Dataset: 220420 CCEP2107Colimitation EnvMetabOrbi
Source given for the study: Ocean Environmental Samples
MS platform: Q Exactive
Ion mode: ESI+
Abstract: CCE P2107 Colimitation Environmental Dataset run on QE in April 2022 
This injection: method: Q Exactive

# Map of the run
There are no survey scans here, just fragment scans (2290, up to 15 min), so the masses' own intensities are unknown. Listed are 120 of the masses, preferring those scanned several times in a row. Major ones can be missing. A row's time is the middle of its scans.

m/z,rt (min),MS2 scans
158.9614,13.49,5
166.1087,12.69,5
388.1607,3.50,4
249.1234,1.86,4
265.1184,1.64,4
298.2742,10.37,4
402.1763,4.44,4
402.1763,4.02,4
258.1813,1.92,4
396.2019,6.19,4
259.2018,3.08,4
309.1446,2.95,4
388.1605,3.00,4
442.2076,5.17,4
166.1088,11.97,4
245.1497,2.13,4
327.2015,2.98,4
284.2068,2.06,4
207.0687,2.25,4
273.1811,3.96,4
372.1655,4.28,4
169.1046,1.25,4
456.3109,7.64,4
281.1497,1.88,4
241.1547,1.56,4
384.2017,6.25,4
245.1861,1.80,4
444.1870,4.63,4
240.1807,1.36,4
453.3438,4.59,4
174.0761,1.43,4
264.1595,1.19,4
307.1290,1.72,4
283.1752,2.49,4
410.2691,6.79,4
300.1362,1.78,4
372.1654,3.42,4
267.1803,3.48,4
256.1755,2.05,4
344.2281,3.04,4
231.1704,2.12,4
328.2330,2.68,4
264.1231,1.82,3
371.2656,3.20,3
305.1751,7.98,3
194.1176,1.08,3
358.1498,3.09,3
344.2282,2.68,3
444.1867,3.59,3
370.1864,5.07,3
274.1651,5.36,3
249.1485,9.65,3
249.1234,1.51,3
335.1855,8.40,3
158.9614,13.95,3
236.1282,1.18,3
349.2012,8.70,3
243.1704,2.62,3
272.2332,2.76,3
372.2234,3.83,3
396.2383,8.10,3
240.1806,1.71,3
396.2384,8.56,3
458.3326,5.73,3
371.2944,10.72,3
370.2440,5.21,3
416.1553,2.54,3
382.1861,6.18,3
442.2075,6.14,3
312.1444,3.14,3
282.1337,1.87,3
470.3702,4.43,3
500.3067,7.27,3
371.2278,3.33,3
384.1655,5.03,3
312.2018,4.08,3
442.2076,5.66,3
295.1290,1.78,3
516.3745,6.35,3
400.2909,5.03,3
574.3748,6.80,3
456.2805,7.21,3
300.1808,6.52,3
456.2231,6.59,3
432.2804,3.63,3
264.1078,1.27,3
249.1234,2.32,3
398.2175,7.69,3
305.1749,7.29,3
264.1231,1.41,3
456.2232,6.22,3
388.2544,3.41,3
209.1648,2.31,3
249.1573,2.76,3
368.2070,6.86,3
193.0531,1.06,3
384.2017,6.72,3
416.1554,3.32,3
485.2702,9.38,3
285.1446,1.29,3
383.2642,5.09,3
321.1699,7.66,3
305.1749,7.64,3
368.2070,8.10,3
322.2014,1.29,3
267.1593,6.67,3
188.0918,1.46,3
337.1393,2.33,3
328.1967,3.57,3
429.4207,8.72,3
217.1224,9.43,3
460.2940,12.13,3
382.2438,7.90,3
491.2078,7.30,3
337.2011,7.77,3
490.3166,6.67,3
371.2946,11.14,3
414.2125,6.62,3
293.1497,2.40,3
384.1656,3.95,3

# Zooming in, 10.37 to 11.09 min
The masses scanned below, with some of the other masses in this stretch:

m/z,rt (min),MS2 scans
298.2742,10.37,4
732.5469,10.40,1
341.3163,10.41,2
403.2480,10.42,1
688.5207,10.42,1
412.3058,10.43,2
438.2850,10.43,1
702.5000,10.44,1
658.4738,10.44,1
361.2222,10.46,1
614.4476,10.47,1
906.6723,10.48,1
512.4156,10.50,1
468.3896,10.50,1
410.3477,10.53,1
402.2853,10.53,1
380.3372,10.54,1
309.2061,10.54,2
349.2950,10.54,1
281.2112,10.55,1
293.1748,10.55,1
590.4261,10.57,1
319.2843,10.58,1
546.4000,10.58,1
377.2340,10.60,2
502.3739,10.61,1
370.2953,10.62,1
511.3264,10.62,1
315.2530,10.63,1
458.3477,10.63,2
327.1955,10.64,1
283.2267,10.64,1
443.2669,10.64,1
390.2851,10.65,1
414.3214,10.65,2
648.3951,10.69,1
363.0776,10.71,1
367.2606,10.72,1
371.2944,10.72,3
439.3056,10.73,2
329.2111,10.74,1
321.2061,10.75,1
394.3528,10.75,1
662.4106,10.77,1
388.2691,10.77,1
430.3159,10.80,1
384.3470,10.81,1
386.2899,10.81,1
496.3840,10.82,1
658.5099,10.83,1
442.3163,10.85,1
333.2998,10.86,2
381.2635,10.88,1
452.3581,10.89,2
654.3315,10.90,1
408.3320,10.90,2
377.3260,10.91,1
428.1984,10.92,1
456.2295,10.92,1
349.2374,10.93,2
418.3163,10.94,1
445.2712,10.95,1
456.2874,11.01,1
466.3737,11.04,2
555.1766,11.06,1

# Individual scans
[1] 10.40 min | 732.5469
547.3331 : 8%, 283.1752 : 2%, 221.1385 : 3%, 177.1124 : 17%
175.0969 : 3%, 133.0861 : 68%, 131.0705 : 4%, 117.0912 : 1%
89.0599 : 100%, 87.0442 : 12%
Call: [M+NH4]+ of C36H74O13; a weak lead is CCCCCCCCCCCCOCCOCCOCCOCCOCCOCCOCCOCCOCCOCCOCCOCCO or something close to it. (p = 0.53). Likely class: Organooxygen compounds.
Fragment ions:
  87.0442 C4H7O2+
  89.0599 C4H9O2+
  131.0705 C6H11O3+
  133.0861 C6H13O3+
  177.1124 C8H17O4+
  547.3331 C24H51O13+ (loss of C12H27N)

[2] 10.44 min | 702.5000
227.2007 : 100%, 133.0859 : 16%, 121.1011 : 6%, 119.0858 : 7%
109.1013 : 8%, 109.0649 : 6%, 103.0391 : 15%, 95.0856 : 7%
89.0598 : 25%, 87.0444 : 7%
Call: [M+NH4]+ of C34H68O13; a weak lead is CCCCCCCCCCCC(=O)OCCOCCOCCOCCOCCOCCOCCOCCOCCOCCOCCO or something close to it. (p = 0.51). Likely class: Fatty Acyls.
Ranked candidates for C34H68O13 [M+NH4]+:
  CCCCCCCCCCCC(=O)OCCOCCOCCOCCOCCOCCOCCOCCOCCOCCOCCO (34%)
  not listed (66%)
Fragment ions:
  87.0444 C4H7O2+
  89.0598 C4H9O2+
  95.0856 C7H11+
  103.0391 C4H7O3+
  109.0649 C7H9O+
  109.1013 C8H13+
  119.0858 C9H11+
  121.1011 C9H13+
  133.0859 C6H13O3+
  227.2007 C14H27O2+

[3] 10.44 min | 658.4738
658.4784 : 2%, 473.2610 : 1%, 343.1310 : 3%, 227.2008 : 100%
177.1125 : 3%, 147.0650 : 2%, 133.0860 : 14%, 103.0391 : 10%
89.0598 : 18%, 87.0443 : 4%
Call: Likely CCCCCCCCCCCC(=O)OCCOCCOCCOCCOCCOCCOCCOCCOCCOCCO or a close isomer (C32H64O12, [M+NH4]+). (p = 0.74). Likely class: Fatty Acyls.
Fragment ions:
  87.0443 C4H7O2+
  89.0598 C4H9O2+
  103.0391 C4H7O3+
  133.0860 C6H13O3+
  227.2008 C14H27O2+
  658.4784 precursor

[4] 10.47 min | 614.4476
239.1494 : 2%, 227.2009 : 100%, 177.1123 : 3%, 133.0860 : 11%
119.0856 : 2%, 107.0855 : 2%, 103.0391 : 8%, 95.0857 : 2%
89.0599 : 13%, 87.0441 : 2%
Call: Likely CCCCCCCCCCCC(=O)OCCOCCOCCOCCOCCOCCOCCOCCOCCO or a close isomer (C30H60O11, [M+NH4]+). (p = 0.71). Likely class: Fatty Acyls.
Fragment ions:
  89.0599 C4H9O2+
  103.0391 C4H7O3+
  133.0860 C6H13O3+
  227.2009 C14H27O2+

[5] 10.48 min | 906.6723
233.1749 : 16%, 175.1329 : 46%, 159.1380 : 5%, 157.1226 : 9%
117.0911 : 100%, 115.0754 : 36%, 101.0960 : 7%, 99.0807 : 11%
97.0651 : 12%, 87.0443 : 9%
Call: [M+NH4]+ of C45H92O16, probably CC(O)COC(C)COC(C)COC(C)COC(C)COC(C)COC(C)COC(C)COC(C)COC(C)COC(C)COC(C)COC(C)COC(C)COC(C)CO. (p = 0.77). Likely class: Organooxygen compounds.
Ranked candidates for C45H92O16 [M+NH4]+:
  CC(O)COC(C)COC(C)COC(C)COC(C)COC(C)COC(C)COC(C)COC(C)COC(C)COC(C)COC(C)COC(C)COC(C)COC(C)CO (77%)
  not listed (23%)
Fragment ions:
  87.0443 C4H7O2+
  97.0651 C6H9O+
  99.0807 C6H11O+
  101.0960 C6H13O+
  115.0754 C6H11O2+
  117.0911 C6H13O2+
  157.1226 C9H17O2+
  159.1380 C9H19O2+
  175.1329 C9H19O3+
  233.1749 C12H25O4+

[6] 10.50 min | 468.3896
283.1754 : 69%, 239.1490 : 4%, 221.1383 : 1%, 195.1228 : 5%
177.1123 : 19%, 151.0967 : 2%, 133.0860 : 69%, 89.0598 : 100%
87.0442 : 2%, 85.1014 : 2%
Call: C24H54NO7+; most likely C24H50O7 as [M+NH4]+. No structure assigned. (p = 0.84). Likely class: Organooxygen compounds.
Ranked candidates for C24H50O7 [M+NH4]+:
  Hexaethylene glycol monododecyl ether, CCCCCCCCCCCCOCCOCCOCCOCCOCCOCCO (29%)
  CCCCCCCCCCC(C)OCCOCCOCCOCCOCCOCCO (in silico) (5%)
  not listed (66%)
Fragment ions:
  195.1228 C8H19O5+
  239.1490 C10H23O6+
  283.1754 C12H27O7+ (loss of C12H27N)

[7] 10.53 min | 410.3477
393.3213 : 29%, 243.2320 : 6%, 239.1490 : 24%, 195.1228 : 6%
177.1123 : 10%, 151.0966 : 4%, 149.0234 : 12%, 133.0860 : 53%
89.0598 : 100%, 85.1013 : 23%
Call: [M+NH4]+ of C21H44O6; a weak lead is 2-[2-[2-[2-(2-undecoxyethoxy)ethoxy]ethoxy]ethoxy]ethanol, CCCCCCCCCCCOCCOCCOCCOCCOCCO or something close to it. (p = 0.65).
Fragment ions:
  85.1013 C6H13+
  151.0966 C6H15O4+
  195.1228 C8H19O5+
  239.1490 C10H23O6+ (loss of C11H25N)
  393.3213 C21H45O6+ (loss of NH3)

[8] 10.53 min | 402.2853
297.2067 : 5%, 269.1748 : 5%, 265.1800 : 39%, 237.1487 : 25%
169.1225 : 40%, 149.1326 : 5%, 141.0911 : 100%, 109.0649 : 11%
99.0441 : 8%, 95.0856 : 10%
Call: C21H40NO6+; most likely C21H36O6 as [M+NH4]+. No structure assigned. (p = 0.88).
Fragment ions:
  95.0856 C7H11+
  99.0441 C5H7O2+
  109.0649 C7H9O+
  141.0911 C8H13O2+
  149.1326 C11H17+
  169.1225 C10H17O2+
  269.1748 C15H25O4+ (loss of C6H15NO2)
  297.2067 C17H29O4+ (loss of C4H11NO2)

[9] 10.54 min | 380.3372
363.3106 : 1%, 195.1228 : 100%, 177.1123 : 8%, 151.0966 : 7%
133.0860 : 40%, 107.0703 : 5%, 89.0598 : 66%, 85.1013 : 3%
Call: [M+NH4]+ of C20H42O5; a weak lead is 3,6,9,12-Tetraoxatetracosan-1-ol, CCCCCCCCCCCCOCCOCCOCCOCCO or something close to it. (p = 0.69). Likely class: Organooxygen compounds.
Fragment ions:
  107.0703 C4H11O3+
  151.0966 C6H15O4+
  195.1228 C8H19O5+ (loss of C12H27N)

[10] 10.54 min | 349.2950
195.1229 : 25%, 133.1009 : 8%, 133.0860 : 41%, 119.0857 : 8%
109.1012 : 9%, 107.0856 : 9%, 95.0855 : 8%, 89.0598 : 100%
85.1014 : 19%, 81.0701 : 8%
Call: [M+H]+ of C19H40O5; a weak lead is 2-[2-[2-(2-undecoxyethoxy)ethoxy]ethoxy]ethanol, CCCCCCCCCCCOCCOCCOCCOCCO or something close to it. (p = 0.53).
Fragment ions:
  81.0701 C6H9+
  85.1014 C6H13+
  95.0855 C7H11+
  107.0856 C8H11+
  109.1012 C8H13+
  119.0857 C9H11+
  133.1009 C10H13+
  195.1229 C8H19O5+ (loss of C11H22)

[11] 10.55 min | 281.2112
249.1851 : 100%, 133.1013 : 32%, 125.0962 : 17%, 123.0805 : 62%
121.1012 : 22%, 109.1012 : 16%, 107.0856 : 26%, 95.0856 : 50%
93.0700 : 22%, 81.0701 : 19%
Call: A weak lead: FA 16:3;O methyl ester, C17H28O3, [M+H]+. (p = 0.70).
Fragment ions:
  81.0701 C6H9+
  93.0700 C7H9+ (loss of C10H20O3)
  95.0856 C7H11+ (loss of C10H18O3)
  107.0856 C8H11+ (loss of C9H18O3)
  109.1012 C8H13+ (loss of C9H16O3)
  121.1012 C9H13+ (loss of C8H16O3)
  123.0805 C8H11O+ (loss of C9H18O2)
  125.0962 C8H13O+ (loss of C9H16O2)
  133.1013 C10H13+ (loss of C7H16O3)
  249.1851 C16H25O2+ (loss of CH4O)

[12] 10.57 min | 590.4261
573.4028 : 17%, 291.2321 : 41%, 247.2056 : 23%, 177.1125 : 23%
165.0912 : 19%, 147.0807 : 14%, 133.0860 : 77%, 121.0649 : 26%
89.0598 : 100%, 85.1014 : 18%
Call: [M+NH4]+ of C31H56O9; a weak lead is CCCCCCCCCc1ccc(OCCOCCOCCOCCOCCOCCOCCOCCO)cc1 or something close to it. (p = 0.52).
Ranked candidates for C31H56O9 [M+NH4]+:
  CCCCCCCCCc1ccc(OCCOCCOCCOCCOCCOCCOCCOCCO)cc1 (30%)
  CCCCCCC(C)(C)c1ccc(OCCOCCOCCOCCOCCOCCOCCOCCO)cc1 (20%)
  not listed (50%)
Fragment ions:
  85.1014 C6H13+
  121.0649 C8H9O+
  147.0807 C10H11O+
  165.0912 C10H13O2+
  247.2056 C17H27O+
  291.2321 C19H31O2+

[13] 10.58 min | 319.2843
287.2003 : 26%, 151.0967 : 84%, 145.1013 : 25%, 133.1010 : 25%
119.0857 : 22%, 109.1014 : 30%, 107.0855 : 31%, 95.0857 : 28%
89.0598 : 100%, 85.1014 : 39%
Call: Likely Triethylene Glycol Monododecyl Ether, CCCCCCCCCCCCOCCOCCOCCO or a close isomer (C18H38O4, [M+H]+). (p = 0.74). Likely class: Organooxygen compounds. A better scan would help confirm this.
Fragment ions:
  85.1014 C6H13+
  95.0857 C7H11+
  107.0855 C8H11+
  109.1014 C8H13+
  119.0857 C9H11+
  133.1010 C10H13+
  151.0967 C6H15O4+ (loss of C12H24)

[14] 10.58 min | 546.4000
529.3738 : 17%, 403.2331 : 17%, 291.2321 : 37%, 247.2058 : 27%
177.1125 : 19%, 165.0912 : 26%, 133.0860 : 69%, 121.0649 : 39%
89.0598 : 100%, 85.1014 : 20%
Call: [M+NH4]+ of C29H52O8; a weak lead is CCCCCCCCCc1ccc(OCCOCCOCCOCCOCCOCCOCCO)cc1 or something close to it. (p = 0.52). Likely class: Benzene and substituted derivatives.
Ranked candidates for C29H52O8 [M+NH4]+:
  CCCCCCCCCc1ccc(OCCOCCOCCOCCOCCOCCOCCO)cc1 (22%)
  CCCCCCC(C)(C)c1ccc(OCCOCCOCCOCCOCCOCCOCCO)cc1 (18%)
  not listed (60%)
Fragment ions:
  85.1014 C6H13+
  121.0649 C8H9O+
  165.0912 C10H13O2+
  247.2058 C17H27O+
  291.2321 C19H31O2+
  403.2331 C20H35O8+ (loss of C9H21N)
  529.3738 C29H53O8+ (loss of NH3)

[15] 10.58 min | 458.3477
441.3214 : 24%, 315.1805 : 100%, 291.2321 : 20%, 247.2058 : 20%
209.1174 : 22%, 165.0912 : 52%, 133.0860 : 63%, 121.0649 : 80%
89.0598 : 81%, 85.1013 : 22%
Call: C25H48NO6+; most likely C25H44O6 as [M+NH4]+. No structure assigned. (p = 1.00). Likely class: Benzene and substituted derivatives.
Ranked candidates for C25H44O6 [M+NH4]+:
  CCCCCCC(C)(C)c1ccc(OCCOCCOCCOCCOCCO)cc1 (28%)
  CCCCCCCCCc1ccc(OCCOCCOCCOCCOCCO)cc1 (14%)
  not listed (58%)
Fragment ions:
  85.1013 C6H13+
  121.0649 C8H9O+
  165.0912 C10H13O2+
  209.1174 C12H17O3+
  247.2058 C17H27O+
  315.1805 C16H27O6+ (loss of C9H21N)
  441.3214 C25H45O6+ (loss of NH3)

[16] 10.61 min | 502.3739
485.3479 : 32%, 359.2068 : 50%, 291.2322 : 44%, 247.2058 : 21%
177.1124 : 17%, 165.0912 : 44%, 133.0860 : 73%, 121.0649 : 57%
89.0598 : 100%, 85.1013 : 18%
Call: C27H52NO7+; most likely C27H48O7 as [M+NH4]+. No structure assigned. (p = 1.00). Likely class: Benzene and substituted derivatives.
Ranked candidates for C27H48O7 [M+NH4]+:
  CCCCCCC(C)(C)c1ccc(OCCOCCOCCOCCOCCOCCO)cc1 (21%)
  CCCCCCCCCc1ccc(OCCOCCOCCOCCOCCOCCO)cc1 (14%)
  not listed (65%)
Fragment ions:
  85.1013 C6H13+
  121.0649 C8H9O+
  165.0912 C10H13O2+
  247.2058 C17H27O+
  359.2068 C18H31O7+ (loss of C9H21N)
  485.3479 C27H49O7+ (loss of NH3)

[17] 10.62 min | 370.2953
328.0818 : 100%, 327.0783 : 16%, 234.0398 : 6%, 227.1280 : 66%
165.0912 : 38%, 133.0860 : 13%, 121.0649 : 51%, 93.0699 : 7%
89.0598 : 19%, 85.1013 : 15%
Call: C21H40NO4+; most likely C21H36O4 as [M+NH4]+. No structure assigned. (p = 0.94).
Ranked candidates for C21H36O4 [M+NH4]+:
  CCCCCCC(C)(C)c1ccc(OCCOCCOCCO)cc1 (29%)
  not listed (71%)
Fragment ions:
  85.1013 C6H13+
  93.0699 C7H9+
  121.0649 C8H9O+
  165.0912 C10H13O2+
  227.1280 C12H19O4+ (loss of C9H21N)

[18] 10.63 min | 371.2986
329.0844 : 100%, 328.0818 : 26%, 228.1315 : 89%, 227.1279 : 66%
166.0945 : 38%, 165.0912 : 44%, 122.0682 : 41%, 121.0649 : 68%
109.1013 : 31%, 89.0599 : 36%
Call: C21H40NO4+; most likely C21H36O4 as [M+NH4]+. No structure assigned. What was isolated is the M+1 isotope of that ion. (p = 0.88)

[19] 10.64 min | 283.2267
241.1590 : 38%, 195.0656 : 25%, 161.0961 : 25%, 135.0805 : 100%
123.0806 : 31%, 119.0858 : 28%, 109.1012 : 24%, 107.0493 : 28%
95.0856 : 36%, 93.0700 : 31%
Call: Ion formula probably C17H31O3+. (p = 0.83).
Ranked candidates for C17H30O3 [M+H]+:
  11-methoxy-3,7,10,11-tetramethyldodeca-2,4-dienoic acid, COC(C)(C)C(C)CCC(C)CC=CC(C)=CC(=O)O (13%)
  COC(=O)C=C(C)C=CCC(C)CCCC(C)(C)OC (13%)
  methyl 10-ethoxy-3,6,10-trimethylundeca-2,4-dienoate, CCOC(C)(C)CCCC(C)C=CC(C)=CC(=O)OC (5%)
  not listed (69%)
Fragment ions:
  93.0700 C7H9+ (loss of C10H22O3)
  95.0856 C7H11+ (loss of C10H20O3)
  107.0493 C7H7O+
  109.1012 C8H13+ (loss of C9H18O3)
  119.0858 C9H11+
  123.0806 C8H11O+ (loss of C9H20O2)
  135.0805 C9H11O+

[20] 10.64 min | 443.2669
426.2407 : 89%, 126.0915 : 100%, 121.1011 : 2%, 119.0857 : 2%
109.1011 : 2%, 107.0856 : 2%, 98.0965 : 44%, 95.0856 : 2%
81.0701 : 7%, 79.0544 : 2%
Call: Formula candidates: C27H36N2NaO2+, score 0.46. Mass differences fit NH3 to 426.2407. Small ions: 126.0915 C7H12NO+, 98.0965 C6H12N+, 81.0701 C6H9+.

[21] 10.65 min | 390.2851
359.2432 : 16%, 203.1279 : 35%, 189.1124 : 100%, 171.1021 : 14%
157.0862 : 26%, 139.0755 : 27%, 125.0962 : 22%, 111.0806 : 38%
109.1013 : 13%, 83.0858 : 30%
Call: C20H40NO6+; most likely C20H36O6 as [M+NH4]+. No structure assigned. (p = 0.89).
Fragment ions:
  83.0858 C6H11+
  109.1013 C8H13+
  111.0806 C7H11O+
  125.0962 C8H13O+
  139.0755 C8H11O2+
  157.0862 C8H13O3+
  171.1021 C9H15O3+
  189.1124 C9H17O4+
  203.1279 C10H19O4+ (loss of C10H21NO2)
  359.2432 C19H35O6+ (loss of CH5N)

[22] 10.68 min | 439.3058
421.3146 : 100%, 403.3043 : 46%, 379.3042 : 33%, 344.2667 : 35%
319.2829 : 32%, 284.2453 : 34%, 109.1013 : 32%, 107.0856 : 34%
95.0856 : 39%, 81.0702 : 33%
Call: C25H43O6+; most likely C25H42O6 as [M+H]+. No structure assigned.

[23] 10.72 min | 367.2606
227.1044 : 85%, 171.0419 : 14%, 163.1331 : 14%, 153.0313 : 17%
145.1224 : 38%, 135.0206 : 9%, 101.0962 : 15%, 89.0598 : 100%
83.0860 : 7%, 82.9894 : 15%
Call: Formula candidates: C18H40O5P+, score 0.13. Small ions: 163.1331 C8H19O3+, 145.1224 C8H17O2+, 101.0962 C6H13O+, 89.0598 C4H9O2+, 83.0860 C6H11+.

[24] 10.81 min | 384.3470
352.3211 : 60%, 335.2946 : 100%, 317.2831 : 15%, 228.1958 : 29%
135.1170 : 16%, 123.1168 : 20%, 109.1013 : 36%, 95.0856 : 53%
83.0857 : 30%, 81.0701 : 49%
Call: C23H46NO3+; most likely C23H45NO3 as [M+H]+. No structure assigned. (p = 0.74).
Fragment ions:
  81.0701 C6H9+
  83.0857 C6H11+
  95.0856 C7H11+
  109.1013 C8H13+
  123.1168 C9H15+
  135.1170 C10H15+
  228.1958 C13H26NO2+ (loss of C10H20O)
  335.2946 C22H39O2+
  352.3211 C22H42NO2+ (loss of CH4O)

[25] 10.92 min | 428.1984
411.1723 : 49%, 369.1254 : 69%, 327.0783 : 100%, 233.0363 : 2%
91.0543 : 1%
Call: C24H31NO4P+; most likely C24H27O4P as [M+NH4]+. No structure assigned. (p = 0.94). Likely class: Organic phosphoric acids and derivatives.
Ranked candidates for C24H27O4P [M+NH4]+:
  Bis(2-isopropylphenyl) phenyl phosphate, CC(C)c1ccccc1OP(=O)(Oc1ccccc1)Oc1ccccc1C(C)C (21%)
  phenyl bis(4-propan-2-ylphenyl) phosphate, CC(C)c1ccc(OP(=O)(Oc2ccccc2)Oc2ccc(C(C)C)cc2)cc1 (5%)
  not listed (74%)
Fragment ions:
  327.0783 C18H16O4P+ (loss of C6H15N)
  369.1254 C21H22O4P+ (loss of C3H9N)
  411.1723 C24H28O4P+ (loss of NH3)

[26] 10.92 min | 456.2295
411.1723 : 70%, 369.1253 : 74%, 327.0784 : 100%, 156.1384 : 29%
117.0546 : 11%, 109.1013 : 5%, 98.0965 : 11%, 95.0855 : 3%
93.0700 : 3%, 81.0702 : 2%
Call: Formula candidates: C25H31FN3O4+, score 0.37. Mass differences fit C2H7N to 411.1723. Small ions: 156.1384 C9H18NO+, 117.0546 C5H9O3+, 109.1013 C8H13+, 98.0965 C6H12N+.

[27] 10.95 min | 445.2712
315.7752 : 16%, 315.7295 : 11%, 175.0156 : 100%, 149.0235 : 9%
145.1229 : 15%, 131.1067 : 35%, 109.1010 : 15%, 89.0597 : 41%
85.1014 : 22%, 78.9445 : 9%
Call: Formula candidates: C23H42O6P+, score 0.70; C25H42KO4+, score 0.15; C28H38NaO3+, score 0.11. The first would be C23H41O6P as [M+H]+. Under C23H42O6P+: assigned product ions: 175.0156 C6H8O4P+, 149.0235 C8H5O3+, 145.1229 C8H17O2+, 131.1067 C7H15O2+, 109.1010 C8H13+, 85.1014 C6H13+.

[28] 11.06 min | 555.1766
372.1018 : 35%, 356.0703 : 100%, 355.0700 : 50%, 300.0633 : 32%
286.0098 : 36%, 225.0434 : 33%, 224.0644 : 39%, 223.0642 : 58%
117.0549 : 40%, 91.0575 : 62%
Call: Small ions: 117.0549 C5H9O3+.

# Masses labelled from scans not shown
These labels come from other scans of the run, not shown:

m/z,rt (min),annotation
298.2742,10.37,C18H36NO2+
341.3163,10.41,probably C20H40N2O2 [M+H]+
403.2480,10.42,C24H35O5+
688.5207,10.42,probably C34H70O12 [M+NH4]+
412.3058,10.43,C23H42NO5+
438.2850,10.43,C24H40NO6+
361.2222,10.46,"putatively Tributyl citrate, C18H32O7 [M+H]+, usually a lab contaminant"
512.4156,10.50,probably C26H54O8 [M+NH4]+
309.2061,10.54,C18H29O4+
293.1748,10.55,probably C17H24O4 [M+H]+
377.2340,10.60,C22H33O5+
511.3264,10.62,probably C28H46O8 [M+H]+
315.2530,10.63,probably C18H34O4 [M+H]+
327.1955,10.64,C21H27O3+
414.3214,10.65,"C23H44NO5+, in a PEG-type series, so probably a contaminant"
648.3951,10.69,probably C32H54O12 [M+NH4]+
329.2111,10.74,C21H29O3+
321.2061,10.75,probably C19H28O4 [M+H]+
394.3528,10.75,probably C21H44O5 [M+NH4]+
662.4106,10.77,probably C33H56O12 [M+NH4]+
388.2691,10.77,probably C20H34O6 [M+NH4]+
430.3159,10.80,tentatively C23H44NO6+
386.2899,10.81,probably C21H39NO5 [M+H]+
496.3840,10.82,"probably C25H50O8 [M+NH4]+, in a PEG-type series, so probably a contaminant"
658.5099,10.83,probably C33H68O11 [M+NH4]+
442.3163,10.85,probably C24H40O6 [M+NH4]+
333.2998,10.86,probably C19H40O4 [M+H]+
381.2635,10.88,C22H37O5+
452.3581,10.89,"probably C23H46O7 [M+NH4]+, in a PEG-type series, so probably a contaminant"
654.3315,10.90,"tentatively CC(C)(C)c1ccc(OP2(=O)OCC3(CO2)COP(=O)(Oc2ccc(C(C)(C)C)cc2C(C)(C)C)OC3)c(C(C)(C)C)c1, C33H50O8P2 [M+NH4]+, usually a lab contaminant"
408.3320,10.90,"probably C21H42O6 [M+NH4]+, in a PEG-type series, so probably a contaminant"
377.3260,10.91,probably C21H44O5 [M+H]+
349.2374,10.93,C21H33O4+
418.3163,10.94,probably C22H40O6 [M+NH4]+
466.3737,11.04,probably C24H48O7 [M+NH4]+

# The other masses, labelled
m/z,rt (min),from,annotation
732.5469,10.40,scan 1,"tentatively CCCCCCCCCCCCOCCOCCOCCOCCOCCOCCOCCOCCOCCOCCOCCOCCO or an isomer, C36H74O13 [M+NH4]+, usually a lab contaminant"
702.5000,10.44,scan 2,"tentatively CCCCCCCCCCCC(=O)OCCOCCOCCOCCOCCOCCOCCOCCOCCOCCOCCO or an isomer, C34H68O13 [M+NH4]+, usually a lab contaminant"
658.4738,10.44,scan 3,"likely CCCCCCCCCCCC(=O)OCCOCCOCCOCCOCCOCCOCCOCCOCCOCCO or an isomer, C32H64O12 [M+NH4]+, usually a lab contaminant"
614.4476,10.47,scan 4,"likely CCCCCCCCCCCC(=O)OCCOCCOCCOCCOCCOCCOCCOCCOCCO or an isomer, C30H60O11 [M+NH4]+, usually a lab contaminant"
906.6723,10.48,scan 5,"likely CC(O)COC(C)COC(C)COC(C)COC(C)COC(C)COC(C)COC(C)COC(C)COC(C)COC(C)COC(C)COC(C)COC(C)COC(C)CO, C45H92O16 [M+NH4]+, usually a lab contaminant"
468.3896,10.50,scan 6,probably C24H50O7 [M+NH4]+
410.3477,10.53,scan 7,"tentatively 2-[2-[2-[2-(2-undecoxyethoxy)ethoxy]ethoxy]ethoxy]ethanol or an isomer, C21H44O6 [M+NH4]+, usually a lab contaminant"
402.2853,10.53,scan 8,probably C21H36O6 [M+NH4]+
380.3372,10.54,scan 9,"tentatively 3,6,9,12-Tetraoxatetracosan-1-ol or an isomer, C20H42O5 [M+NH4]+, usually a lab contaminant"
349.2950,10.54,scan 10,"tentatively 2-[2-[2-(2-undecoxyethoxy)ethoxy]ethoxy]ethanol or an isomer, C19H40O5 [M+H]+, usually a lab contaminant"
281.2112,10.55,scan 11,"tentatively FA 16:3;O methyl ester, C17H28O3 [M+H]+"
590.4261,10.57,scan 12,"tentatively CCCCCCCCCc1ccc(OCCOCCOCCOCCOCCOCCOCCOCCO)cc1 or an isomer, C31H56O9 [M+NH4]+, usually a lab contaminant"
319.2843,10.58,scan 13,"likely Triethylene Glycol Monododecyl Ether or an isomer, C18H38O4 [M+H]+, usually a lab contaminant"
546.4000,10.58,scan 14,"tentatively CCCCCCCCCc1ccc(OCCOCCOCCOCCOCCOCCOCCO)cc1 or an isomer, C29H52O8 [M+NH4]+, usually a lab contaminant"
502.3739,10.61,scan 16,"probably C27H48O7 [M+NH4]+, in a PEG-type series, so probably a contaminant"
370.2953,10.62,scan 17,"probably C21H36O4 [M+NH4]+, in a PEG-type series, so probably a contaminant"
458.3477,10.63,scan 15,"probably C25H44O6 [M+NH4]+, in a PEG-type series, so probably a contaminant"
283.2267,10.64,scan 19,tentatively C17H31O3+
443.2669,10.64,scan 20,unknown
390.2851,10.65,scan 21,probably C20H36O6 [M+NH4]+
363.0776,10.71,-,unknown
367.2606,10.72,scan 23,unknown
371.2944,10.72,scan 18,perhaps an isotope peak of C21H40NO4+
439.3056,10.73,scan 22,probably C25H42O6 [M+H]+
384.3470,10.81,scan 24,probably C23H45NO3 [M+H]+
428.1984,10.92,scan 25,probably C24H27O4P [M+NH4]+
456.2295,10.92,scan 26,unknown
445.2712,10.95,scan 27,unknown
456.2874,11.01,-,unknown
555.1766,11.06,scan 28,unknown